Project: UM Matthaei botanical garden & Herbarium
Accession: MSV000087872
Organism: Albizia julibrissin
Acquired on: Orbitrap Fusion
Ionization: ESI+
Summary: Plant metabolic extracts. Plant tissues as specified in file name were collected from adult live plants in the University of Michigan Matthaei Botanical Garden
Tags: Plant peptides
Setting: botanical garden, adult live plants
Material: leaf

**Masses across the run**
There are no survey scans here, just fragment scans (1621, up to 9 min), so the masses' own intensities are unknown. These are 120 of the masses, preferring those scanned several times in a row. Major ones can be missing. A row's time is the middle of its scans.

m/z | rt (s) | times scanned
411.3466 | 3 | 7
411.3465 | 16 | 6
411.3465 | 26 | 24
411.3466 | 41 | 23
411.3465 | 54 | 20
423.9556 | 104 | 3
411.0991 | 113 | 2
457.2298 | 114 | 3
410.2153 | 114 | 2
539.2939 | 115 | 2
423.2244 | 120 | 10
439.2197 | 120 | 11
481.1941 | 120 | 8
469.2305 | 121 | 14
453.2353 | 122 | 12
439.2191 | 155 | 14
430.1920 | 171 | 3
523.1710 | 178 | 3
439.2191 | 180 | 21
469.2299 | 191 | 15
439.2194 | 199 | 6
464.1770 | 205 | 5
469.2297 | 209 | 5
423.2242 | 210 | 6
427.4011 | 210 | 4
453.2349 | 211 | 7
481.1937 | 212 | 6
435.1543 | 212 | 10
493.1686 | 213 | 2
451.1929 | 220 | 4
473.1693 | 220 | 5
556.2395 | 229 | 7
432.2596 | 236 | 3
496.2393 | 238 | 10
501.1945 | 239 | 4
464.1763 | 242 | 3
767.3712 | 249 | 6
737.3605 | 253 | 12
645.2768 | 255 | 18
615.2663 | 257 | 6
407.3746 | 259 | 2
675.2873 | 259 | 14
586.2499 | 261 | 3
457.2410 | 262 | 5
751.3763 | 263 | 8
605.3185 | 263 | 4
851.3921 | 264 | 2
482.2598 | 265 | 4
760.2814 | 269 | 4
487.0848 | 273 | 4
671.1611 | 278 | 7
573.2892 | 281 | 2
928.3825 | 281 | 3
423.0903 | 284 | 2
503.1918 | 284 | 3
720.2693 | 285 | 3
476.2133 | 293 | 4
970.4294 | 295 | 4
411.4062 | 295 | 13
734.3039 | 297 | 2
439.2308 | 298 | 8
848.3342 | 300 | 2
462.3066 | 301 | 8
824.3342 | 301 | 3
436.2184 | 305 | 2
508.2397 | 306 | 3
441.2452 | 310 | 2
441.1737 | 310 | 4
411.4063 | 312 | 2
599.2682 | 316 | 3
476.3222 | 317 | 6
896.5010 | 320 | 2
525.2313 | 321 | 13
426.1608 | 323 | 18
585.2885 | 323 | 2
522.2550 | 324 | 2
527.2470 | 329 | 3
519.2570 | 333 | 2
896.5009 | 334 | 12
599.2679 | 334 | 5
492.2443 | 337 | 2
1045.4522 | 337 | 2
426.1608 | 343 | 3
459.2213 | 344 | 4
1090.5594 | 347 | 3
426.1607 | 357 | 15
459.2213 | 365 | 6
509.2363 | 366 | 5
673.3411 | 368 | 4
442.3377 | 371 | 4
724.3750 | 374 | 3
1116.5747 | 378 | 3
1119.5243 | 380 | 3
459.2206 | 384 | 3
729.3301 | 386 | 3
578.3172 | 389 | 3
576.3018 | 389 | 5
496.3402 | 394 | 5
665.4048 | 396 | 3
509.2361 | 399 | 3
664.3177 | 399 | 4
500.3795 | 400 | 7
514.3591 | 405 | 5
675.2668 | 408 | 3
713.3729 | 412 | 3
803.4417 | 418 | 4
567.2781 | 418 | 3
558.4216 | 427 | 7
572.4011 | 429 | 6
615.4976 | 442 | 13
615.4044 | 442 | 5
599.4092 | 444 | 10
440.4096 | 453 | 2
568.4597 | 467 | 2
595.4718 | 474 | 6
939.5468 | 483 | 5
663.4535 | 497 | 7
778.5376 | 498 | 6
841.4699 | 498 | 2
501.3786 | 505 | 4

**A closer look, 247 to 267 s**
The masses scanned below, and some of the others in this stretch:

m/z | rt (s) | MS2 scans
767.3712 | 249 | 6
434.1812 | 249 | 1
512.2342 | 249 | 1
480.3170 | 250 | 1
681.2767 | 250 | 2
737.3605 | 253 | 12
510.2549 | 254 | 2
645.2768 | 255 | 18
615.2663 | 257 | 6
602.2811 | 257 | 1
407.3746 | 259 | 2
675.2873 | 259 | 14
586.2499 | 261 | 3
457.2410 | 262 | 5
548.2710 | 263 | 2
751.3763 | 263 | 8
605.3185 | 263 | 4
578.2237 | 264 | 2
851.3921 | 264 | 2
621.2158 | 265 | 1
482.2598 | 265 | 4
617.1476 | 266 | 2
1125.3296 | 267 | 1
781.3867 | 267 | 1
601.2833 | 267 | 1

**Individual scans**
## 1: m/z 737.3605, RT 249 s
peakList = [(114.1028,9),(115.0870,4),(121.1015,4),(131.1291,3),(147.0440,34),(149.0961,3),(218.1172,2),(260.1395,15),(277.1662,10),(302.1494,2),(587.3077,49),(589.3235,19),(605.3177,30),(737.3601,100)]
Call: C35H53N4O13+; most likely C35H52N4O13 as [M+H]+. No structure assigned.
Annotated peaks:
- 114.1028 C5H12N3+
- 115.0870 C5H11N2O+
- 121.1015 C9H13+
- 131.1291 C5H15N4+
- 147.0440 C9H7O2+
- 149.0961 C10H13O+
- 218.1172 C13H16NO2+
- 260.1395 C14H18N3O2+
- 302.1494 C16H20N3O3+
- 737.3601 C35H53N4O13+ precursor

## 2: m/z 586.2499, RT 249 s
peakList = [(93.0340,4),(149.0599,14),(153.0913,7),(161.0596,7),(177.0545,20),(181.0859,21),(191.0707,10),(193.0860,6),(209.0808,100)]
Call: [M+NH4]+ of C27H36O13; a weak lead is Citrusin B, COc1cc(C(O)C(CO)Oc2c(OC)cc(C=CCO)cc2OC)ccc1OC1OC(CO)C(O)C(O)C1O or something close to it.
Annotated peaks:
- 93.0340 C6H5O+
- 149.0599 C9H9O2+
- 153.0913 C9H13O2+
- 161.0596 C10H9O2+
- 177.0545 C10H9O3+
- 181.0859 C10H13O3+
- 191.0707 C11H11O3+
- 193.0860 C11H13O3+
- 209.0808 C11H13O4+
Candidates for C27H36O13 [M+NH4]+, with the chance of each:
- Citrusin B, COc1cc(C(O)C(CO)Oc2c(OC)cc(C=CCO)cc2OC)ccc1OC1OC(CO)C(O)C(O)C1O: 0.30
- Guaiacylglycerol beta-sinapyl ether 7-O-glucoside, COc1cc(C(OC2OC(CO)C(O)C(O)C2O)C(CO)Oc2c(OC)cc(C=CCO)cc2OC)ccc1O: 0.11
- COc1cc(C(O)C(CO)Oc2c(OC)cc(C=CCOC3OC(CO)C(O)C(O)C3O)cc2OC)ccc1O: 0.03
- not listed: 0.56

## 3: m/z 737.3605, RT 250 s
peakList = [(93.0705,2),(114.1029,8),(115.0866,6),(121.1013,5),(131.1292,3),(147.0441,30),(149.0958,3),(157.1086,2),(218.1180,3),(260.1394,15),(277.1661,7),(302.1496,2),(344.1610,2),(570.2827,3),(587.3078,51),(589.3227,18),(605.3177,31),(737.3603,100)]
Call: C35H53N4O13+; most likely C35H52N4O13 as [M+H]+. No structure assigned.
Annotated peaks:
- 93.0705 C7H9+
- 114.1029 C5H12N3+
- 115.0866 C5H11N2O+
- 121.1013 C9H13+
- 131.1292 C5H15N4+
- 147.0441 C9H7O2+
- 149.0958 C10H13O+
- 157.1086 C6H13N4O+
- 218.1180 C13H16NO2+
- 260.1394 C14H18N3O2+
- 302.1496 C16H20N3O3+
- 344.1610 C18H22N3O4+
- 570.2827 C30H40N3O8+
- 737.3603 C35H53N4O13+ precursor

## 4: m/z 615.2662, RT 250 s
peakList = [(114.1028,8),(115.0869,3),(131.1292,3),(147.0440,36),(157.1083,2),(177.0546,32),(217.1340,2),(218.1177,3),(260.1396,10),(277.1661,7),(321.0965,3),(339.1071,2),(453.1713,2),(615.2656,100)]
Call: C30H39N4O10+; most likely C30H38N4O10 as [M+H]+. No structure assigned.
Annotated peaks:
- 114.1028 C5H12N3+
- 115.0869 C5H11N2O+
- 131.1292 C5H15N4+
- 147.0440 C9H7O2+
- 157.1083 C6H13N4O+
- 177.0546 C10H9O3+
- 217.1340 C13H17N2O+
- 218.1177 C13H16NO2+
- 260.1396 C14H18N3O2+
- 615.2656 C30H39N4O10+ precursor
Candidates for C30H38N4O10 [M+H]+, with the chance of each:
- COc1cc(C=CC(=O)OCC2OC(Oc3ccc(C=CC(=O)NCCCCNC(=N)N)cc3)C(O)C(O)C2O)ccc1O (in silico): 0.20
- not listed: 0.80

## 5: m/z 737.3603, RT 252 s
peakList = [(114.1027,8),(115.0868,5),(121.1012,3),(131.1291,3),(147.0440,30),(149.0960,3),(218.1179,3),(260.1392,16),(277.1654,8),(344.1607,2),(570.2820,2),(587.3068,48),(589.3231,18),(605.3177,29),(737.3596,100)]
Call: C35H53N4O13+; most likely C35H52N4O13 as [M+H]+. No structure assigned.
Annotated peaks:
- 114.1027 C5H12N3+
- 115.0868 C5H11N2O+
- 121.1012 C9H13+
- 131.1291 C5H15N4+
- 147.0440 C9H7O2+
- 149.0960 C10H13O+
- 218.1179 C13H16NO2+
- 260.1392 C14H18N3O2+
- 344.1607 C18H22N3O4+
- 570.2820 C30H40N3O8+
- 737.3596 C35H53N4O13+ precursor

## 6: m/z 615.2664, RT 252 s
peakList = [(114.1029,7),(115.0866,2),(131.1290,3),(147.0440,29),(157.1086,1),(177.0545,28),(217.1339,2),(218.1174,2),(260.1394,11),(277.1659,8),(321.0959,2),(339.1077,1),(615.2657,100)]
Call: C30H39N4O10+; most likely C30H38N4O10 as [M+H]+. No structure assigned.
Annotated peaks:
- 114.1029 C5H12N3+
- 115.0866 C5H11N2O+
- 131.1290 C5H15N4+
- 147.0440 C9H7O2+
- 157.1086 C6H13N4O+
- 177.0545 C10H9O3+
- 217.1339 C13H17N2O+
- 218.1174 C13H16NO2+
- 260.1394 C14H18N3O2+
- 339.1077 C16H19O8+
- 615.2657 C30H39N4O10+ precursor
Candidates for C30H38N4O10 [M+H]+, with the chance of each:
- COc1cc(C=CC(=O)OCC2OC(Oc3ccc(C=CC(=O)NCCCCNC(=N)N)cc3)C(O)C(O)C2O)ccc1O (in silico): 0.20
- not listed: 0.80

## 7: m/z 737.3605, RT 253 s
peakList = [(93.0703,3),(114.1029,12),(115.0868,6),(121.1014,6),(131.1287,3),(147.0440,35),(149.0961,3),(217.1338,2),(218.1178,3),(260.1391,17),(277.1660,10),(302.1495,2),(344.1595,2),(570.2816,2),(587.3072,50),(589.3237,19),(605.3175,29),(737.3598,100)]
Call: C35H53N4O13+; most likely C35H52N4O13 as [M+H]+. No structure assigned.
Annotated peaks:
- 93.0703 C7H9+
- 114.1029 C5H12N3+
- 115.0868 C5H11N2O+
- 121.1014 C9H13+
- 131.1287 C5H15N4+
- 147.0440 C9H7O2+
- 149.0961 C10H13O+
- 217.1338 C13H17N2O+
- 218.1178 C13H16NO2+
- 260.1391 C14H18N3O2+
- 302.1495 C16H20N3O3+
- 344.1595 C18H22N3O4+
- 570.2816 C30H40N3O8+
- 737.3598 C35H53N4O13+ precursor

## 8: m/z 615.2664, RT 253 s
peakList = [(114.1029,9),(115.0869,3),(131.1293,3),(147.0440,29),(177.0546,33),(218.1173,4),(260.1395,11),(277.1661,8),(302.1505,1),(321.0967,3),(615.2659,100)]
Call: C30H39N4O10+; most likely C30H38N4O10 as [M+H]+. No structure assigned.
Annotated peaks:
- 114.1029 C5H12N3+
- 115.0869 C5H11N2O+
- 131.1293 C5H15N4+
- 147.0440 C9H7O2+
- 177.0546 C10H9O3+
- 218.1173 C13H16NO2+
- 260.1395 C14H18N3O2+
- 302.1505 C16H20N3O3+
- 321.0967 C16H17O7+
- 615.2659 C30H39N4O10+ precursor
Candidates for C30H38N4O10 [M+H]+, with the chance of each:
- COc1cc(C=CC(=O)OCC2OC(Oc3ccc(C=CC(=O)NCCCCNC(=N)N)cc3)C(O)C(O)C2O)ccc1O (in silico): 0.20
- not listed: 0.80

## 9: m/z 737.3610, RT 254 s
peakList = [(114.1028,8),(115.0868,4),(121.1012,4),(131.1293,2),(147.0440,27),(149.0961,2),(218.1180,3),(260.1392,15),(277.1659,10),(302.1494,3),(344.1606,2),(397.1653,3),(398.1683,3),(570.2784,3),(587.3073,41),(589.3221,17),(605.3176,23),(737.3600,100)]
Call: C35H53N4O13+; most likely C35H52N4O13 as [M+H]+. No structure assigned.
Annotated peaks:
- 114.1028 C5H12N3+
- 115.0868 C5H11N2O+
- 121.1012 C9H13+
- 131.1293 C5H15N4+
- 147.0440 C9H7O2+
- 149.0961 C10H13O+
- 218.1180 C13H16NO2+
- 260.1392 C14H18N3O2+
- 302.1494 C16H20N3O3+
- 344.1606 C18H22N3O4+
- 398.1683 C15H28NO11+
- 737.3600 C35H53N4O13+ precursor

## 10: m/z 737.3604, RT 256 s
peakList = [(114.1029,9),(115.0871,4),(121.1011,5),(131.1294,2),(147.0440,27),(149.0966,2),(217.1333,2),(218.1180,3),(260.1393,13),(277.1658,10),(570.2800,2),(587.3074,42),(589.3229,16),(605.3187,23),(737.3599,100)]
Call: C35H53N4O13+; most likely C35H52N4O13 as [M+H]+. No structure assigned.
Annotated peaks:
- 114.1029 C5H12N3+
- 115.0871 C5H11N2O+
- 121.1011 C9H13+
- 131.1294 C5H15N4+
- 147.0440 C9H7O2+
- 149.0966 C10H13O+
- 217.1333 C13H17N2O+
- 218.1180 C13H16NO2+
- 260.1393 C14H18N3O2+
- 737.3599 C35H53N4O13+ precursor

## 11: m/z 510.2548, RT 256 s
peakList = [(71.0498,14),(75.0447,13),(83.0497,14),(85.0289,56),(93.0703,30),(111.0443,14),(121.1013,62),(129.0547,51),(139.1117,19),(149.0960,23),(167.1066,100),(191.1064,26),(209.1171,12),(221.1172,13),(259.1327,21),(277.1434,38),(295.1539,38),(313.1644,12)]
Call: C22H40NO12+; most likely C22H36O12 as [M+NH4]+. No structure assigned.
Annotated peaks:
- 71.0498 C4H7O+
- 75.0447 C3H7O2+
- 83.0497 C5H7O+
- 85.0289 C4H5O2+
- 93.0703 C7H9+
- 111.0443 C6H7O2+
- 121.1013 C9H13+
- 129.0547 C6H9O3+
- 139.1117 C9H15O+
- 149.0960 C10H13O+
- 167.1066 C10H15O2+
- 191.1064 C12H15O2+
- 209.1171 C12H17O3+
- 221.1172 C13H17O3+
- 259.1327 C16H19O3+
- 277.1434 C16H21O4+
- 313.1644 C16H25O6+

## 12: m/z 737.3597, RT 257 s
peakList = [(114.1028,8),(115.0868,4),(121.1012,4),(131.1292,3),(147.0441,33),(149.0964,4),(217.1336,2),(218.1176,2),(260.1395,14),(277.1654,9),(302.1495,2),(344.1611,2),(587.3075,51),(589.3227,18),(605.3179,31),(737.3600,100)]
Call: C35H53N4O13+; most likely C35H52N4O13 as [M+H]+. No structure assigned.
Annotated peaks:
- 114.1028 C5H12N3+
- 115.0868 C5H11N2O+
- 121.1012 C9H13+
- 131.1292 C5H15N4+
- 147.0441 C9H7O2+
- 149.0964 C10H13O+
- 217.1336 C13H17N2O+
- 218.1176 C13H16NO2+
- 260.1395 C14H18N3O2+
- 302.1495 C16H20N3O3+
- 344.1611 C18H22N3O4+
- 737.3600 C35H53N4O13+ precursor

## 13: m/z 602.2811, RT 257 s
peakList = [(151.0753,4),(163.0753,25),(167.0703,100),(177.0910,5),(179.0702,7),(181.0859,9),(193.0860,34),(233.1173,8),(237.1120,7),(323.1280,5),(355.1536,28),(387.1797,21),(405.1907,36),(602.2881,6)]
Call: [M+NH4]+ of C28H40O13; a weak lead is COc1cc(CC(CO)C(COC2OC(CO)C(O)C(O)C2O)Cc2cc(OC)c(O)c(OC)c2)cc(OC)c1O or something close to it. Likely class: Lignan glycosides.
Annotated peaks:
- 151.0753 C9H11O2+
- 163.0753 C10H11O2+
- 167.0703 C9H11O3+
- 177.0910 C11H13O2+
- 179.0702 C10H11O3+
- 181.0859 C10H13O3+
- 193.0860 C11H13O3+
- 233.1173 C14H17O3+
- 237.1120 C13H17O4+
- 323.1280 C20H19O4+
- 405.1907 C22H29O7+
- 602.2881 C28H44NO13+ precursor
Candidates for C28H40O13 [M+NH4]+, with the chance of each:
- COc1cc(CC(CO)C(COC2OC(CO)C(O)C(O)C2O)Cc2cc(OC)c(O)c(OC)c2)cc(OC)c1O: 0.23
- COCC(Cc1cc(OC)c(O)c(OC)c1)C(COC1OC(CO)C(O)C(O)C1O)Cc1cc(O)c(O)c(OC)c1: 0.04
- COc1cc(CC(CO)C(CO)Cc2cc(OC)c(OC3OC(CO)C(O)C(O)C3O)c(OC)c2)cc(OC)c1O: 0.03
- not listed: 0.70

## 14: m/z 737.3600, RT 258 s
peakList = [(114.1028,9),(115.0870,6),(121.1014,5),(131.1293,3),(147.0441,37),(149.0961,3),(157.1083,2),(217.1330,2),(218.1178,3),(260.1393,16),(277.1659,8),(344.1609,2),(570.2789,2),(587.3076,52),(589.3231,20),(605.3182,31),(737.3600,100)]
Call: C35H53N4O13+; most likely C35H52N4O13 as [M+H]+. No structure assigned.
Annotated peaks:
- 114.1028 C5H12N3+
- 115.0870 C5H11N2O+
- 121.1014 C9H13+
- 131.1293 C5H15N4+
- 147.0441 C9H7O2+
- 149.0961 C10H13O+
- 157.1083 C6H13N4O+
- 217.1330 C13H17N2O+
- 218.1178 C13H16NO2+
- 260.1393 C14H18N3O2+
- 344.1609 C18H22N3O4+
- 737.3600 C35H53N4O13+ precursor

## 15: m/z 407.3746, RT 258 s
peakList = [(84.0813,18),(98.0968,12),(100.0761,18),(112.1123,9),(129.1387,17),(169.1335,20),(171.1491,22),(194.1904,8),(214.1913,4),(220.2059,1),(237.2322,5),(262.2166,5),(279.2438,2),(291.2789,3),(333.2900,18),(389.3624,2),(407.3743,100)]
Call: Tentative composition C24H47N4O+.
Annotated peaks:
- 84.0813 C5H10N+
- 98.0968 C6H12N+
- 100.0761 C5H10NO+
- 112.1123 C7H14N+
- 129.1387 C7H17N2+
- 169.1335 C9H17N2O+
- 171.1491 C9H19N2O+
- 194.1904 C13H24N+
- 214.1913 C11H24N3O+
- 220.2059 C15H26N+
- 237.2322 C15H29N2+
- 262.2166 C17H28NO+
- 279.2438 C17H31N2O+
- 291.2789 C19H35N2+
- 333.2900 C21H37N2O+ (loss of C3H10N2)
- 407.3743 C24H47N4O+ precursor

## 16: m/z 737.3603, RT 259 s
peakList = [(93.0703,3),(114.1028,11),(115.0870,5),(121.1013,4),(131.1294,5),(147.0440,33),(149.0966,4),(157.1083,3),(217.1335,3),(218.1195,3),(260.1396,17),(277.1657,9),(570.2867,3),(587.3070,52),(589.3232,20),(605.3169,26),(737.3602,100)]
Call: C35H53N4O13+; most likely C35H52N4O13 as [M+H]+. No structure assigned.
Annotated peaks:
- 93.0703 C7H9+
- 114.1028 C5H12N3+
- 115.0870 C5H11N2O+
- 121.1013 C9H13+
- 131.1294 C5H15N4+
- 147.0440 C9H7O2+
- 149.0966 C10H13O+
- 157.1083 C6H13N4O+
- 217.1335 C13H17N2O+
- 260.1396 C14H18N3O2+
- 570.2867 C23H44N3O13+
- 737.3602 C35H53N4O13+ precursor

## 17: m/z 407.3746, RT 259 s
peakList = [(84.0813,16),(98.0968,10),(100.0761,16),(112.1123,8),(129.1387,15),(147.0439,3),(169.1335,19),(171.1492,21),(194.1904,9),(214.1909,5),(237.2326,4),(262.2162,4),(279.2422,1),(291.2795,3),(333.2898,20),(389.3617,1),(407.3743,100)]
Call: Tentative composition C24H47N4O+.
Annotated peaks:
- 84.0813 C5H10N+
- 98.0968 C6H12N+
- 100.0761 C5H10NO+
- 112.1123 C7H14N+
- 129.1387 C7H17N2+
- 169.1335 C9H17N2O+
- 171.1492 C9H19N2O+
- 194.1904 C13H24N+
- 214.1909 C11H24N3O+
- 237.2326 C15H29N2+
- 262.2162 C17H28NO+
- 291.2795 C19H35N2+
- 333.2898 C21H37N2O+ (loss of C3H10N2)
- 407.3743 C24H47N4O+ precursor

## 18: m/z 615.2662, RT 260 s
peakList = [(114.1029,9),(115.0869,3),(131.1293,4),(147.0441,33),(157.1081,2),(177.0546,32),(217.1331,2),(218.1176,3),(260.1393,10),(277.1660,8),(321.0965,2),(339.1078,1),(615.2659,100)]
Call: C30H39N4O10+; most likely C30H38N4O10 as [M+H]+. No structure assigned.
Annotated peaks:
- 114.1029 C5H12N3+
- 115.0869 C5H11N2O+
- 131.1293 C5H15N4+
- 147.0441 C9H7O2+
- 157.1081 C6H13N4O+
- 177.0546 C10H9O3+
- 217.1331 C13H17N2O+
- 218.1176 C13H16NO2+
- 260.1393 C14H18N3O2+
- 339.1078 C16H19O8+
- 615.2659 C30H39N4O10+ precursor
Candidates for C30H38N4O10 [M+H]+, with the chance of each:
- COc1cc(C=CC(=O)OCC2OC(Oc3ccc(C=CC(=O)NCCCCNC(=N)N)cc3)C(O)C(O)C2O)ccc1O (in silico): 0.20
- not listed: 0.80

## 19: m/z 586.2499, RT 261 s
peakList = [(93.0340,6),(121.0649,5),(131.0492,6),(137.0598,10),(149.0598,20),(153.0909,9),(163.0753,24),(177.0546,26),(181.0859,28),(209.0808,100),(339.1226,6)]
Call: [M+NH4]+ of C27H36O13; a weak lead is Citrusin B, COc1cc(C(O)C(CO)Oc2c(OC)cc(C=CCO)cc2OC)ccc1OC1OC(CO)C(O)C(O)C1O or something close to it.
Annotated peaks:
- 93.0340 C6H5O+
- 121.0649 C8H9O+
- 131.0492 C9H7O+
- 137.0598 C8H9O2+
- 149.0598 C9H9O2+
- 153.0909 C9H13O2+
- 163.0753 C10H11O2+
- 177.0546 C10H9O3+
- 181.0859 C10H13O3+
- 209.0808 C11H13O4+
Candidates for C27H36O13 [M+NH4]+, with the chance of each:
- Citrusin B, COc1cc(C(O)C(CO)Oc2c(OC)cc(C=CCO)cc2OC)ccc1OC1OC(CO)C(O)C(O)C1O: 0.30
- Guaiacylglycerol beta-sinapyl ether 7-O-glucoside, COc1cc(C(OC2OC(CO)C(O)C(O)C2O)C(CO)Oc2c(OC)cc(C=CCO)cc2OC)ccc1O: 0.11
- COc1cc(C(O)C(CO)Oc2c(OC)cc(C=CCOC3OC(CO)C(O)C(O)C3O)cc2OC)ccc1O: 0.03
- not listed: 0.56

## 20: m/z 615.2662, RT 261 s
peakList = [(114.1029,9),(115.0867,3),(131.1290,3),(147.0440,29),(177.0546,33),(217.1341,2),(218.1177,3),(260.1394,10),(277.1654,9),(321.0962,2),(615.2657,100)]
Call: Tentative composition C30H39N4O10+.
Annotated peaks:
- 114.1029 C5H12N3+
- 115.0867 C5H11N2O+
- 131.1290 C5H15N4+
- 147.0440 C9H7O2+
- 177.0546 C10H9O3+
- 217.1341 C13H17N2O+
- 218.1177 C13H16NO2+
- 260.1394 C14H18N3O2+
- 615.2657 C30H39N4O10+ precursor

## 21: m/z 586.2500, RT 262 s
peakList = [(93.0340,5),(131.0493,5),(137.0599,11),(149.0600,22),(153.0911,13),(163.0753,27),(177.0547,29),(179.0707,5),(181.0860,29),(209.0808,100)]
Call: [M+NH4]+ of C27H36O13; a weak lead is Citrusin B, COc1cc(C(O)C(CO)Oc2c(OC)cc(C=CCO)cc2OC)ccc1OC1OC(CO)C(O)C(O)C1O or something close to it.
Annotated peaks:
- 93.0340 C6H5O+
- 131.0493 C9H7O+
- 137.0599 C8H9O2+
- 149.0600 C9H9O2+
- 153.0911 C9H13O2+
- 163.0753 C10H11O2+
- 177.0547 C10H9O3+
- 179.0707 C10H11O3+
- 181.0860 C10H13O3+
- 209.0808 C11H13O4+
Candidates for C27H36O13 [M+NH4]+, with the chance of each:
- Citrusin B, COc1cc(C(O)C(CO)Oc2c(OC)cc(C=CCO)cc2OC)ccc1OC1OC(CO)C(O)C(O)C1O: 0.30
- Guaiacylglycerol beta-sinapyl ether 7-O-glucoside, COc1cc(C(OC2OC(CO)C(O)C(O)C2O)C(CO)Oc2c(OC)cc(C=CCO)cc2OC)ccc1O: 0.11
- COc1cc(C(O)C(CO)Oc2c(OC)cc(C=CCOC3OC(CO)C(O)C(O)C3O)cc2OC)ccc1O: 0.03
- not listed: 0.56

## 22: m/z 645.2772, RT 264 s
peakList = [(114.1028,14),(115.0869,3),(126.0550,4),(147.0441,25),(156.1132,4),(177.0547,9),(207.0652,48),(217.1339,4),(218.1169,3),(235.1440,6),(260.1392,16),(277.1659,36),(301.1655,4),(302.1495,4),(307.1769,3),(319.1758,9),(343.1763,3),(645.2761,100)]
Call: C31H41N4O11+; most likely C31H40N4O11 as [M+H]+. No structure assigned.
Annotated peaks:
- 114.1028 C5H12N3+
- 115.0869 C5H11N2O+
- 126.0550 C6H8NO2+
- 147.0441 C9H7O2+
- 156.1132 C7H14N3O+
- 177.0547 C10H9O3+
- 207.0652 C11H11O4+
- 217.1339 C13H17N2O+
- 235.1440 C13H19N2O2+
- 260.1392 C14H18N3O2+
- 302.1495 C16H20N3O3+
- 645.2761 C31H41N4O11+ precursor
Candidates for C31H40N4O11 [M+H]+, with the chance of each:
- COc1cc(C=CC(=O)OCC2OC(Oc3ccc(C=CC(=O)NCCCCNC(=N)N)cc3)C(O)C(O)C2O)cc(OC)c1O (in silico): 0.16
- not listed: 0.84

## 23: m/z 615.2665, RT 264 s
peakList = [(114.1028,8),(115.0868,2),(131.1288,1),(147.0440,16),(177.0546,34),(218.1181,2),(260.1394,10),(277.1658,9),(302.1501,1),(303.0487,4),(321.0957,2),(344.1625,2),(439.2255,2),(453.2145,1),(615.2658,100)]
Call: C30H39N4O10+; most likely C30H38N4O10 as [M+H]+. No structure assigned.
Annotated peaks:
- 114.1028 C5H12N3+
- 115.0868 C5H11N2O+
- 131.1288 C5H15N4+
- 147.0440 C9H7O2+
- 177.0546 C10H9O3+
- 218.1181 C13H16NO2+
- 260.1394 C14H18N3O2+
- 302.1501 C16H20N3O3+
- 303.0487 C13H9N3O6+•
- 439.2255 C25H31N2O5+
- 453.2145 C24H29N4O5+
- 615.2658 C30H39N4O10+ precursor
Candidates for C30H38N4O10 [M+H]+, with the chance of each:
- COc1cc(C=CC(=O)OCC2OC(Oc3ccc(C=CC(=O)NCCCCNC(=N)N)cc3)C(O)C(O)C2O)ccc1O (in silico): 0.20
- not listed: 0.80

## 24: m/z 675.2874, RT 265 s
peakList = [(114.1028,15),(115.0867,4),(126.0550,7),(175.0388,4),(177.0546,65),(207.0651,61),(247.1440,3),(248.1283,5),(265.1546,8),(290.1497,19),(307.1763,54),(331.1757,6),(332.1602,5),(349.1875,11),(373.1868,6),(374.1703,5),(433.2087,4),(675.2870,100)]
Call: C32H43N4O12+; most likely C32H42N4O12 as [M+H]+. No structure assigned.
Annotated peaks:
- 114.1028 C5H12N3+
- 115.0867 C5H11N2O+
- 126.0550 C6H8NO2+
- 175.0388 C10H7O3+
- 177.0546 C10H9O3+
- 207.0651 C11H11O4+
- 247.1440 C14H19N2O2+
- 248.1283 C14H18NO3+
- 265.1546 C14H21N2O3+
- 290.1497 C15H20N3O3+
- 332.1602 C17H22N3O4+
- 374.1703 C19H24N3O5+
- 675.2870 C32H43N4O12+ precursor
Candidates for C32H42N4O12 [M+H]+, with the chance of each:
- COc1cc(C=CC(=O)NCCCCNC(=N)N)ccc1OC1OC(COC(=O)C=Cc2cc(OC)c(O)c(OC)c2)C(O)C(O)C1O (in silico): 0.13
- not listed: 0.87

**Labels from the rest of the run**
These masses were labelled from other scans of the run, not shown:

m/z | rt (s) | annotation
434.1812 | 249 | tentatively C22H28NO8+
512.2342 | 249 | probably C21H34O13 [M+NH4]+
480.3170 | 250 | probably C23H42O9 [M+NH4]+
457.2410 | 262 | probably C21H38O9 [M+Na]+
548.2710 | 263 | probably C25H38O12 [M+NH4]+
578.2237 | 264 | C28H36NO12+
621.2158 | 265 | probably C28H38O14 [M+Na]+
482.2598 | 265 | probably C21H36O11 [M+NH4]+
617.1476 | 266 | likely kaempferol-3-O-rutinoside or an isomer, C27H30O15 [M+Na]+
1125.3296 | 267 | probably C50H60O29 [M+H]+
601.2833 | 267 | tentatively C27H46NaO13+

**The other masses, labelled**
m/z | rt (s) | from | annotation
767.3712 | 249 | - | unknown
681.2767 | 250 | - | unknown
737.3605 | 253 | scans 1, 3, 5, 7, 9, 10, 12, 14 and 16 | probably C35H52N4O13 [M+H]+
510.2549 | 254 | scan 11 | probably C22H36O12 [M+NH4]+
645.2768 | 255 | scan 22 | probably C31H40N4O11 [M+H]+
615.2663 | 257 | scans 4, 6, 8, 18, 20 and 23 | probably C30H38N4O10 [M+H]+
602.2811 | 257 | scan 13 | tentatively COc1cc(CC(CO)C(COC2OC(CO)C(O)C(O)C2O)Cc2cc(OC)c(O)c(OC)c2)cc(OC)c1O or an isomer, C28H40O13 [M+NH4]+
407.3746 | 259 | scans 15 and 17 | tentatively C24H47N4O+
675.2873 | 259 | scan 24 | probably C32H42N4O12 [M+H]+
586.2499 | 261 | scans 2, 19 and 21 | tentatively Citrusin B or an isomer, C27H36O13 [M+NH4]+
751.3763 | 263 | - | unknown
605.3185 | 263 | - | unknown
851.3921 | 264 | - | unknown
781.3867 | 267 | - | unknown